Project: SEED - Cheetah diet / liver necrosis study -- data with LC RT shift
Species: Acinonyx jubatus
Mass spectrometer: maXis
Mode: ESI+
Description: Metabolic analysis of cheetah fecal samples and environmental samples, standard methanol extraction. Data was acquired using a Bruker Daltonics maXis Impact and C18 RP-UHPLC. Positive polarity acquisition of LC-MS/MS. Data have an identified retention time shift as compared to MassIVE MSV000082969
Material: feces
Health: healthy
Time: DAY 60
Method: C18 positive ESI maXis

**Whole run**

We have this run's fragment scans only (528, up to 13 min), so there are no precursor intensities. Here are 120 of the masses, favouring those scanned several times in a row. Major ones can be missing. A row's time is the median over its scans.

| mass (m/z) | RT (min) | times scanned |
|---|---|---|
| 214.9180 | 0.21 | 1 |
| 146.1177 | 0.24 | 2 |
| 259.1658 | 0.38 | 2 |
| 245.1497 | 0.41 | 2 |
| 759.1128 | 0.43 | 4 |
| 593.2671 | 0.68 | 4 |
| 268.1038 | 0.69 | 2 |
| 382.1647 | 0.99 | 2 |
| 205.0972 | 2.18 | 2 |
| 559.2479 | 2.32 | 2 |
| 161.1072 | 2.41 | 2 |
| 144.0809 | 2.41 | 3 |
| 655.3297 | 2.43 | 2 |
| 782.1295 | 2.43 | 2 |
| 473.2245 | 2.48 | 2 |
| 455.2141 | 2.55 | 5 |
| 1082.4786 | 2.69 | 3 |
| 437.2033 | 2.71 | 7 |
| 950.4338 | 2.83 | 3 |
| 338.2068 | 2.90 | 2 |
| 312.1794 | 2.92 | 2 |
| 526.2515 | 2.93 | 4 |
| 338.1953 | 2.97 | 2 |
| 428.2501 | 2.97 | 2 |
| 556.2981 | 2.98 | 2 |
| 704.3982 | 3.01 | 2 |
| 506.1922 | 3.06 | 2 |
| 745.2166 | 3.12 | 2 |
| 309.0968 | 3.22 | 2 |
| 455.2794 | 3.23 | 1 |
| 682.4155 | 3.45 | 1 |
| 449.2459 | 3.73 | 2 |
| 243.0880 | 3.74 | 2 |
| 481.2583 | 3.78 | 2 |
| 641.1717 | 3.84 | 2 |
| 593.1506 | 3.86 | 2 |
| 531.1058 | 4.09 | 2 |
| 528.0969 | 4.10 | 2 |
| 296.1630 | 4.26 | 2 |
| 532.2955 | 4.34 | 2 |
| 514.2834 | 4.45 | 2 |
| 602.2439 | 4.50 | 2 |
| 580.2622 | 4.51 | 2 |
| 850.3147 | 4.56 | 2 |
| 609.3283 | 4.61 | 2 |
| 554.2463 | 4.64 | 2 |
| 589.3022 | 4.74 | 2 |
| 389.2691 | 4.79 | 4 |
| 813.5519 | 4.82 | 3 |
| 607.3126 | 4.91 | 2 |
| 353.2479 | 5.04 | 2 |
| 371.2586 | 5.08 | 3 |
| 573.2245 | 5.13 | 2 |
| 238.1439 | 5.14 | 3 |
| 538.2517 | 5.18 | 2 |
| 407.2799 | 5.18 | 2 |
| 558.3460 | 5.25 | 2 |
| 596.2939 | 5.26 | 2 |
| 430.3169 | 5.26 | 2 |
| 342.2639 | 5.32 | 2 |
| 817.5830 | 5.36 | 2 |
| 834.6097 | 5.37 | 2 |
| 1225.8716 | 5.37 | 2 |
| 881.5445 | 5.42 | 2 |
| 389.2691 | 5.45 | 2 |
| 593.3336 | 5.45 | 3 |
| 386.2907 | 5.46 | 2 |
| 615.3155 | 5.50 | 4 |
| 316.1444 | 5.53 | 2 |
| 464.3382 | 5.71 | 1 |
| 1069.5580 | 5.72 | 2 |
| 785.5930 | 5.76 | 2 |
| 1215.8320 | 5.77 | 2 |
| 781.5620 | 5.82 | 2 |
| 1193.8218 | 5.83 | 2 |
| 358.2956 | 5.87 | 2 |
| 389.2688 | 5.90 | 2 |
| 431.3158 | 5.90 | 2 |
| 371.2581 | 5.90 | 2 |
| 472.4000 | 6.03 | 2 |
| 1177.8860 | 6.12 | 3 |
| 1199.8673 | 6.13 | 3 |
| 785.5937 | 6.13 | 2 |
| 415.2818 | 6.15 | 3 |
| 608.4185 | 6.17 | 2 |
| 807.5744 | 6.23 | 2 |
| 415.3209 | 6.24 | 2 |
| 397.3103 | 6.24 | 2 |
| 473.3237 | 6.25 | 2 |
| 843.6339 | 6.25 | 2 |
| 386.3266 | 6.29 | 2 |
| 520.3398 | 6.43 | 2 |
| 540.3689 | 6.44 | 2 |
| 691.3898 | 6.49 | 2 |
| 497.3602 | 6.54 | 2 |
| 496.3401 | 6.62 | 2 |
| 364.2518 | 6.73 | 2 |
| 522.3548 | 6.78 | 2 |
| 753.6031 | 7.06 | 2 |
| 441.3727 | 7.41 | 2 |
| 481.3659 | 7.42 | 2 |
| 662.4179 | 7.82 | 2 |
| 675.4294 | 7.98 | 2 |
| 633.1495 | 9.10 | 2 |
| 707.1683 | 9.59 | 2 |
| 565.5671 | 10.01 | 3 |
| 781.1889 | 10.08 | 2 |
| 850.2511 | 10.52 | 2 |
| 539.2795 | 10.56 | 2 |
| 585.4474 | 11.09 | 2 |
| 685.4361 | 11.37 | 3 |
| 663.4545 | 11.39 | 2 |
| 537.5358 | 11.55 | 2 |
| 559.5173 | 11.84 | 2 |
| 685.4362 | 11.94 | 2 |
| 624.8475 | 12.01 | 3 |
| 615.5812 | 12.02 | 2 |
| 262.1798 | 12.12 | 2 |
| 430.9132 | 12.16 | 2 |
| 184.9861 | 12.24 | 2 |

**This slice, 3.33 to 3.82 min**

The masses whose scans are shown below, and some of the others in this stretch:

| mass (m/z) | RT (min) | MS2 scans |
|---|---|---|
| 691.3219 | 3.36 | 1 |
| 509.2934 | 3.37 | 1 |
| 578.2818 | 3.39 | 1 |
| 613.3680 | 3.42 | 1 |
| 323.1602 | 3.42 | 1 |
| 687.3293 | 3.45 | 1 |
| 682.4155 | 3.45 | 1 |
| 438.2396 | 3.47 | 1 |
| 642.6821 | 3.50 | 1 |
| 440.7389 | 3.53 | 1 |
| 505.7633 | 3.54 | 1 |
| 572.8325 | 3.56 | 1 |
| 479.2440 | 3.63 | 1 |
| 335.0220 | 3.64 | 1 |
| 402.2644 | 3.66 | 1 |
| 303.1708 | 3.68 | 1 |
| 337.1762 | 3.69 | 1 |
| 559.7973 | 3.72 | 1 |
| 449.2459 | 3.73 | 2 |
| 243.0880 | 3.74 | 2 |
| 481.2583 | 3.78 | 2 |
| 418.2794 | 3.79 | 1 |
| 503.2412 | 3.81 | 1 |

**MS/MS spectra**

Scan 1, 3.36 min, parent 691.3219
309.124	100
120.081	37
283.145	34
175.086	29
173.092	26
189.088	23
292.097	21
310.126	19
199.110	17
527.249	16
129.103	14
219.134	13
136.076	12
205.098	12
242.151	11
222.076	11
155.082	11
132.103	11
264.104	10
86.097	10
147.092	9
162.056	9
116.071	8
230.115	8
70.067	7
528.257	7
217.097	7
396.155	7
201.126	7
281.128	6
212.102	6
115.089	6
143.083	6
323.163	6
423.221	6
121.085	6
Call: Tentative composition C33H47N4O12+. A better scan would help confirm this. Confidence 0.63.
Annotated peaks: 86.097 C5H12N+; 116.071 C5H10NO2+; 120.081 C8H10N+; 129.103 C6H13N2O+; 132.103 C6H14NO2+; 136.076 C8H10NO+; 147.092 C9H11N2+; 155.082 C7H11N2O2+; 162.056 C9H8NO2+; 173.092 C7H13N2O3+; 175.086 C10H11N2O+; 189.088 C7H13N2O4+; 205.098 C11H13N2O2+; 217.097 C12H13N2O2+; 219.134 C9H19N2O4+; 222.076 C11H12NO4+; 242.151 C11H20N3O3+; 281.128 C17H17N2O2+; 283.145 C17H19N2O2+; 292.097 C18H14NO3+; 309.124 C18H17N2O3+; 396.155 C21H22N3O5+; 528.257 C24H38N3O10+ (loss of C9H9NO2)

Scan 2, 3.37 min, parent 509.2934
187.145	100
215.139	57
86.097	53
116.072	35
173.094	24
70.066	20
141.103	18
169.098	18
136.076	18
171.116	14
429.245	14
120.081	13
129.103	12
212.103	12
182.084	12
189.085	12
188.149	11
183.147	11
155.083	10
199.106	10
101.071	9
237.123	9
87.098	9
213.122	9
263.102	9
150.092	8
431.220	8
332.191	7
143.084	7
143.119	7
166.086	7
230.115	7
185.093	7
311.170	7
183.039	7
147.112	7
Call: Small ions: 136.076 C8H10NO+, 120.081 C8H10N+, 101.071 C4H9N2O+, 86.097 C5H12N+, 70.066 C4H8N+. Often a marker: 136.076 (tyrosine immonium), 86.097 (leucine or isoleucine immonium), 70.066 (proline immonium); isomers are possible.

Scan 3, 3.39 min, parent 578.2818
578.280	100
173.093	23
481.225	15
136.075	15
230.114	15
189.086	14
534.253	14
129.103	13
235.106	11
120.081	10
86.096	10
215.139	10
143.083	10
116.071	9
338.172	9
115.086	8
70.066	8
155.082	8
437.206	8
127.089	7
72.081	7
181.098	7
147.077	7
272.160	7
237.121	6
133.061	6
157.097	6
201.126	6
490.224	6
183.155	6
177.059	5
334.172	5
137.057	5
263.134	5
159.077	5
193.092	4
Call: Likely formula C27H39N5O9 ([M+H]+, ion C27H40N5O9+). A better scan would help confirm this. Confidence 0.92.
Annotated peaks: 70.066 C4H8N+; 72.081 C4H10N+; 86.096 C5H12N+; 115.086 C5H11N2O+; 116.071 C5H10NO2+; 120.081 C8H10N+; 129.103 C6H13N2O+; 133.061 C4H9N2O3+; 136.075 C8H10NO+; 137.057 C3H9N2O4+; 147.077 C5H11N2O3+; 155.082 C7H11N2O2+; 157.097 C7H13N2O2+; 159.077 C6H11N2O3+; 173.093 C7H13N2O3+; 181.098 C9H13N2O2+; 193.092 C5H13N4O4+; 201.126 C12H15N3+•; 215.139 C10H19N2O3+; 230.114 C9H16N3O4+; 334.172 C12H24N5O6+; 338.172 C16H24N3O5+; 437.206 C25H29N2O5+; 578.280 precursor
Possible structures for C27H39N5O9 [M+H]+ (probability): CC(C)CC(NC(=O)C(Cc1ccccc1)NC(=O)C(N)CC(=O)O)C(=O)N1CCCC1C(=O)NC(CO)C(=O)O (in silico): 0.10; CCC(C)C(NC(=O)C(Cc1ccccc1)NC(=O)C(N)CC(=O)O)C(=O)N1CCCC1C(=O)NC(CO)C(=O)O (in silico): 0.06; none of these: 0.84

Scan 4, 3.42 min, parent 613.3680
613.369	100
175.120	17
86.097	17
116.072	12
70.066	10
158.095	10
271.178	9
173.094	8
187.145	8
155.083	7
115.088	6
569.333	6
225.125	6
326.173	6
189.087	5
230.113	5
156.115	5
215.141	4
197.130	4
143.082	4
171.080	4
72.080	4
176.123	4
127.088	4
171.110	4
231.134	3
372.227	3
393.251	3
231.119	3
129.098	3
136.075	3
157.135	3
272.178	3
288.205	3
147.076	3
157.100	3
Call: Likely formula C27H48N8O8 ([M+H]+, ion C27H49N8O8+). A better scan would help confirm this. Confidence 0.86.
Annotated peaks: 70.066 C4H8N+; 72.080 C4H10N+; 86.097 C5H12N+; 136.075 C8H10NO+; 143.082 C6H11N2O2+; 171.080 C12H11O+; 187.145 C9H19N2O2+; 189.087 C7H13N2O4+; 230.113 C7H14N6O3+•; 231.134 C10H19N2O4+; 272.178 C18H24O2+•; 613.369 precursor

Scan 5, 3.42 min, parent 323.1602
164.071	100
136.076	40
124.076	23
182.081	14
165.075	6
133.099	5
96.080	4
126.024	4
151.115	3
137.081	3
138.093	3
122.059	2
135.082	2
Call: Tentative composition C16H23N2O5+. Confidence 0.51.
Annotated peaks: 124.076 C7H10NO+ (loss of C9H13NO4); 136.076 C8H10NO+ (loss of C8H13NO4); 164.071 C9H10NO2+ (loss of C7H13NO3); 182.081 C9H12NO3+ (loss of C7H11NO2)

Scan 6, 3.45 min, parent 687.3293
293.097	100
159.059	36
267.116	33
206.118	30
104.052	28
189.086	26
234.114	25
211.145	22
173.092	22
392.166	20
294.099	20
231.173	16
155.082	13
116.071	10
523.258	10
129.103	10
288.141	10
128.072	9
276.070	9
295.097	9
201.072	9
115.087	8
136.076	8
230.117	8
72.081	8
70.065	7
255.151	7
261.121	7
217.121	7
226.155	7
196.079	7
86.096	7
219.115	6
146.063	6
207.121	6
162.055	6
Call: Small ions: 173.092 C7H13N2O3+, 155.082 C7H11N2O2+, 136.076 C8H10NO+, 129.103 C6H13N2O+, 116.071 C5H10NO2+, 115.087 C5H11N2O+, 72.081 C4H10N+, 70.065 C4H8N+.

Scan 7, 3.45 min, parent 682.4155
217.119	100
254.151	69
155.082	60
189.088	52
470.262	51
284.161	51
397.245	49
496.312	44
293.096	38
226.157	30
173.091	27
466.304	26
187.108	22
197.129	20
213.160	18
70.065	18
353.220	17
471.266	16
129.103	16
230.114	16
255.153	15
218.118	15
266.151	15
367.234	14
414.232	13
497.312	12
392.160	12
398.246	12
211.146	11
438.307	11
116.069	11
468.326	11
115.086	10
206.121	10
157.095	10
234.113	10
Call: Likely formula C32H55N7O9 ([M+H]+, ion C32H56N7O9+). Confidence 0.90.
Annotated peaks: 70.065 C4H8N+; 115.086 C5H11N2O+; 129.103 C6H13N2O+; 155.082 C7H11N2O2+; 187.108 C8H15N2O3+; 189.088 C7H13N2O4+; 197.129 C10H17N2O2+; 213.160 C11H21N2O2+; 218.118 C13H16NO2+; 230.114 C9H16N3O4+; 234.113 C13H16NO3+; 254.151 C12H20N3O3+; 266.151 C13H20N3O3+; 293.096 C22H13O+; 353.220 C17H29N4O4+; 414.232 C13H32N7O8+; 470.262 C21H36N5O7+; 497.312 C27H45O8+ (loss of C5H11N7O)

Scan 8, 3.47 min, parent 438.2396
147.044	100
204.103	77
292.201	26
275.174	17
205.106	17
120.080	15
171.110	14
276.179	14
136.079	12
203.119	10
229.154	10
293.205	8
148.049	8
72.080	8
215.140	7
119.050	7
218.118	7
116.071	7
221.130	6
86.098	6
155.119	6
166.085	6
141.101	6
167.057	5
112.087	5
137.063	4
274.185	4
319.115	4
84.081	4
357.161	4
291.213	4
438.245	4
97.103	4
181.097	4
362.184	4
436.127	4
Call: [M+H]+ of C25H31N3O4; best candidate, uncertain: Dicoumaroyl Spermidine, O=C(C=Cc1ccc(O)cc1)NCCCCNCCCNC(=O)C=Cc1ccc(O)cc1. Confidence 0.56.
Annotated peaks: 72.080 C4H10N+; 84.081 C5H10N+; 112.087 C5H10N3+; 116.071 C5H10NO2+; 119.050 C8H7O+; 120.080 C8H10N+; 147.044 C9H7O2+; 155.119 C8H15N2O+; 203.119 C12H15N2O+; 204.103 C12H14NO2+; 215.140 C10H19N2O3+; 218.118 C13H16NO2+; 221.130 C12H17N2O2+; 229.154 C11H21N2O3+; 357.161 C23H21N2O2+
Possible structures for C25H31N3O4 [M+H]+ (probability): Dicoumaroyl Spermidine, O=C(C=Cc1ccc(O)cc1)NCCCCNCCCNC(=O)C=Cc1ccc(O)cc1: 0.56; O=C1CC(c2ccc(O)cc2)NCCCN(C(=O)C=Cc2ccc(O)cc2)CCCCN1: 0.14; none of these: 0.30

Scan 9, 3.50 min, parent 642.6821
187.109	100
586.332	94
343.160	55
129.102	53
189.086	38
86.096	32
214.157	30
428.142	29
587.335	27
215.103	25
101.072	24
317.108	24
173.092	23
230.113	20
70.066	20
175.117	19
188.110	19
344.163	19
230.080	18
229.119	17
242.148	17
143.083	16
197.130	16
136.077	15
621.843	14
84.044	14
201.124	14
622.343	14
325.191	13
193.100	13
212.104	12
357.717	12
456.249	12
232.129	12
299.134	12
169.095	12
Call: Small ions: 173.092 C7H13N2O3+, 101.072 C4H9N2O+, 84.044 C4H6NO+, 70.066 C4H8N+. Often a marker: 70.066 (proline immonium); isomers are possible.

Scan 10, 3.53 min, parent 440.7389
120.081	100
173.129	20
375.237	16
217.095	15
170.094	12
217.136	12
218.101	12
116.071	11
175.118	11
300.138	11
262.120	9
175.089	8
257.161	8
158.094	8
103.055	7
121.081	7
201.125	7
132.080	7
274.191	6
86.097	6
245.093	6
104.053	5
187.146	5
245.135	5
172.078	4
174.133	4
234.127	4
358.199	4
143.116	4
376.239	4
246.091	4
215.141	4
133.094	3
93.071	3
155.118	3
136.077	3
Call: Small ions: 173.129 C8H17N2O2+, 120.081 C8H10N+, 116.071 C5H10NO2+, 86.097 C5H12N+. Often a marker: 120.081 (phenylalanine immonium); isomers are possible.

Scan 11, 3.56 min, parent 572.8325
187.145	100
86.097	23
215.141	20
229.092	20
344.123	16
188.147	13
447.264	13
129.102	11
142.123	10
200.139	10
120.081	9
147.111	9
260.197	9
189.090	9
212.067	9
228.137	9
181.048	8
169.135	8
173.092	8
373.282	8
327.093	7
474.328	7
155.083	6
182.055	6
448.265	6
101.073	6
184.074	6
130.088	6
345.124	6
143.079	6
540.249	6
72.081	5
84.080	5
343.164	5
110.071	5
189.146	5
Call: Small ions: 173.092 C7H13N2O3+, 142.123 C8H16NO+, 129.102 C6H13N2O+, 120.081 C8H10N+, 84.080 C5H10N+, 72.081 C4H10N+.

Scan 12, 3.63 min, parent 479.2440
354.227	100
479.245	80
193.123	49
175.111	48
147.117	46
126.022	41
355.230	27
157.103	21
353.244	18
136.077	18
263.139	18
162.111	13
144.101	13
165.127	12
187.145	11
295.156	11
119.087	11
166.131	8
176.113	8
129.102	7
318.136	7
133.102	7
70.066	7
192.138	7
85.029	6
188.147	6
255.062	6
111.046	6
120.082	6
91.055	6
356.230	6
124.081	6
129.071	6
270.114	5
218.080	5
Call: Small ions: 147.117 C11H15+, 133.102 C10H13+, 129.071 C10H9+, 120.082 C8H10N+, 85.029 C4H5O2+.

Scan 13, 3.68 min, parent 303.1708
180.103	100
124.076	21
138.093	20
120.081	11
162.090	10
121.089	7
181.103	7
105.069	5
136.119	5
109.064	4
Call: Tentative composition C17H23N2O3+. Confidence 0.53.
Annotated peaks: 109.064 C7H9O+ (loss of C10H14N2O2); 120.081 C8H10N+ (loss of C9H13NO3); 124.076 C7H10NO+ (loss of C10H13NO2); 180.103 C10H14NO2+ (loss of C7H9NO)

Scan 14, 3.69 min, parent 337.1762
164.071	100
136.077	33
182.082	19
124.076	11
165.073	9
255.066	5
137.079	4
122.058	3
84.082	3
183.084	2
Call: Tentative composition C17H25N2O5+. Confidence 0.54.
Annotated peaks: 124.076 C7H10NO+; 136.077 C8H10NO+; 164.071 C9H10NO2+ (loss of C8H15NO3); 182.082 C9H12NO3+ (loss of C8H13NO2)

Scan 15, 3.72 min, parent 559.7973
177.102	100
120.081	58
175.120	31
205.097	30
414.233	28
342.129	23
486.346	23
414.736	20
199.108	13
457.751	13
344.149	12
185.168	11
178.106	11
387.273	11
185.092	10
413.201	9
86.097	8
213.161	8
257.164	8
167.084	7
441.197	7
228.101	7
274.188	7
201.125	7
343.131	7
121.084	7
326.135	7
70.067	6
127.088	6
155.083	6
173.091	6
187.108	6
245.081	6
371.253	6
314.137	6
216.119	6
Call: Small ions: 120.081 C8H10N+, 86.097 C5H12N+. Often a marker: 120.081 (phenylalanine immonium); isomers are possible.

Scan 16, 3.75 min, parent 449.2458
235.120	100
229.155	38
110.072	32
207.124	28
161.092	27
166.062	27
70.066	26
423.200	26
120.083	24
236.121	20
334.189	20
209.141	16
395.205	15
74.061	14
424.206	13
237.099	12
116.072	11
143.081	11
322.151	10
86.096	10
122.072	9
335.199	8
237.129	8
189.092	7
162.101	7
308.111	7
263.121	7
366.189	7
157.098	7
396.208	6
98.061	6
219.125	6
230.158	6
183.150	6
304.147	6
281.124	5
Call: Probably not a sample metabolite as such: magnesium adduct ion, MgC17H37N4O8+. Confidence 0.81.

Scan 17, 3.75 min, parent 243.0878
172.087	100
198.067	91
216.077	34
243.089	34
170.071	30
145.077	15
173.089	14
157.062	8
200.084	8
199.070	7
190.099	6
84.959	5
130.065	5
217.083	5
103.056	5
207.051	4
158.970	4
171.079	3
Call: Putatively lumichrome (C12H10N4O2, [M+H]+): Cc1cc2nc3[nH]c(=O)[nH]c(=O)c3nc2cc1C.
Annotated peaks: 130.065 C9H8N+ (loss of C3H3N3O2); 145.077 C9H9N2+ (loss of C3H2N2O2); 170.071 C10H8N3+ (loss of C2H3NO2); 172.087 C10H10N3+ (loss of C2HNO2); 198.067 C11H8N3O+ (loss of CH3NO); 216.077 C11H10N3O2+ (loss of HCN); 243.089 precursor

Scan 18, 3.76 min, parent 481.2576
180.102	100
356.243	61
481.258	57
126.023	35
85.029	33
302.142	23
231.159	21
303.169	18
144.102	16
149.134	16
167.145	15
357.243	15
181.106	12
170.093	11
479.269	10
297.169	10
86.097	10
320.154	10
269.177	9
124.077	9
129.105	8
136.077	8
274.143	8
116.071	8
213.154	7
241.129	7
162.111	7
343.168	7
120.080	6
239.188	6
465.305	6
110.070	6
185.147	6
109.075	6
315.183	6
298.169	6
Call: Likely formula C21H40N2O8S ([M+H]+, ion C21H41N2O8S+). Confidence 0.90.
Annotated peaks: 85.029 C4H5O2+; 86.097 C5H12N+; 116.071 C5H10NO2+; 120.080 C8H10N+; 124.077 C7H10NO+; 126.023 C2H8NO3S+; 144.102 C7H14NO2+; 180.102 C10H14NO2+; 231.159 C12H23O4+; 241.129 C9H21O7+; 297.169 C16H25O5+; 298.169 C12H28NO5S+ (loss of C9H13NO3); 302.142 C14H24NO4S+ (loss of C7H17NO4); 320.154 C14H26NO5S+ (loss of C7H15NO3); 356.243 C19H34NO5+ (loss of C2H7NO3S); 481.258 precursor
Possible structures for C21H40N2O8S [M+H]+ (probability): C[N+](C)(C)CC(CC(=O)[O-])OC(=O)CCCCCCCCCCC(=O)NCCS(=O)(=O)O (in silico): 0.23; none of these: 0.77

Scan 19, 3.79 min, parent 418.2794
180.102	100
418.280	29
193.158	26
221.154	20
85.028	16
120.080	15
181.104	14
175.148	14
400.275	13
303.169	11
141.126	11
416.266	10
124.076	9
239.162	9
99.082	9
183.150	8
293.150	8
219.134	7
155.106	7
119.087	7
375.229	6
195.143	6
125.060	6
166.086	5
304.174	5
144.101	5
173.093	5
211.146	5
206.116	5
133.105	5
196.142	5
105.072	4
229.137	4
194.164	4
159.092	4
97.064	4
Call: A weak lead: CAR 14:1;O3, C21H39NO7, [M+H]+. A better scan would help confirm this. Confidence 0.65.
Annotated peaks: 85.028 C4H5O2+; 119.087 C9H11+; 120.080 C8H10N+; 124.076 C7H10NO+; 125.060 C7H9O2+; 155.106 C9H15O2+; 166.086 C9H12NO2+; 175.148 C13H19+; 180.102 C10H14NO2+; 193.158 C13H21O+; 221.154 C14H21O2+; 418.280 precursor

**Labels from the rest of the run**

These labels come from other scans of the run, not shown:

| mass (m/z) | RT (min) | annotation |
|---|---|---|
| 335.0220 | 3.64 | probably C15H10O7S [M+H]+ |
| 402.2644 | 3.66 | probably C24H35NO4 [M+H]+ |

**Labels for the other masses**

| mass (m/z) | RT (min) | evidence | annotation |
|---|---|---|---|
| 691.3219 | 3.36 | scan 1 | tentatively C33H47N4O12+ |
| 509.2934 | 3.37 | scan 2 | unknown |
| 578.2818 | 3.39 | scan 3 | probably C27H39N5O9 [M+H]+ |
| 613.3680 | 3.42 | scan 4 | probably C27H48N8O8 [M+H]+ |
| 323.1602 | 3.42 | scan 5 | tentatively C16H23N2O5+ |
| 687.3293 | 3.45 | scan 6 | unknown |
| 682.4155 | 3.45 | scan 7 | probably C32H55N7O9 [M+H]+ |
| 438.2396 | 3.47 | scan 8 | tentatively Dicoumaroyl Spermidine, C25H31N3O4 [M+H]+ |
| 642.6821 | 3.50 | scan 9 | unknown |
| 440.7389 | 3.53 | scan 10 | unknown |
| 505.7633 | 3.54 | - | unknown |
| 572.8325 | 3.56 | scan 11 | unknown |
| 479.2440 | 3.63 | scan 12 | unknown |
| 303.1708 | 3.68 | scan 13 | tentatively C17H23N2O3+ |
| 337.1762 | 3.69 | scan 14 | tentatively C17H25N2O5+ |
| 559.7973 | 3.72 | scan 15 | unknown |
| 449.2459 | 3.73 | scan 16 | probably a magnesium adduct ion |
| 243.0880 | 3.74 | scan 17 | putatively lumichrome, C12H10N4O2 [M+H]+ |
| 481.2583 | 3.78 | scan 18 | probably C21H40N2O8S [M+H]+ |
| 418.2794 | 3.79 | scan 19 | tentatively CAR 14:1;O3, C21H39NO7 [M+H]+ |
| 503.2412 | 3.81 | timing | probably [M+Na]+ of the molecule that gives 481.2583 (C21H40N2O8S) |

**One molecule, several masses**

- At 3.78 min, 2 masses probably come from one molecule, C21H40N2O8S: 481.2583 [M+H]+ and 503.2412 [M+Na]+.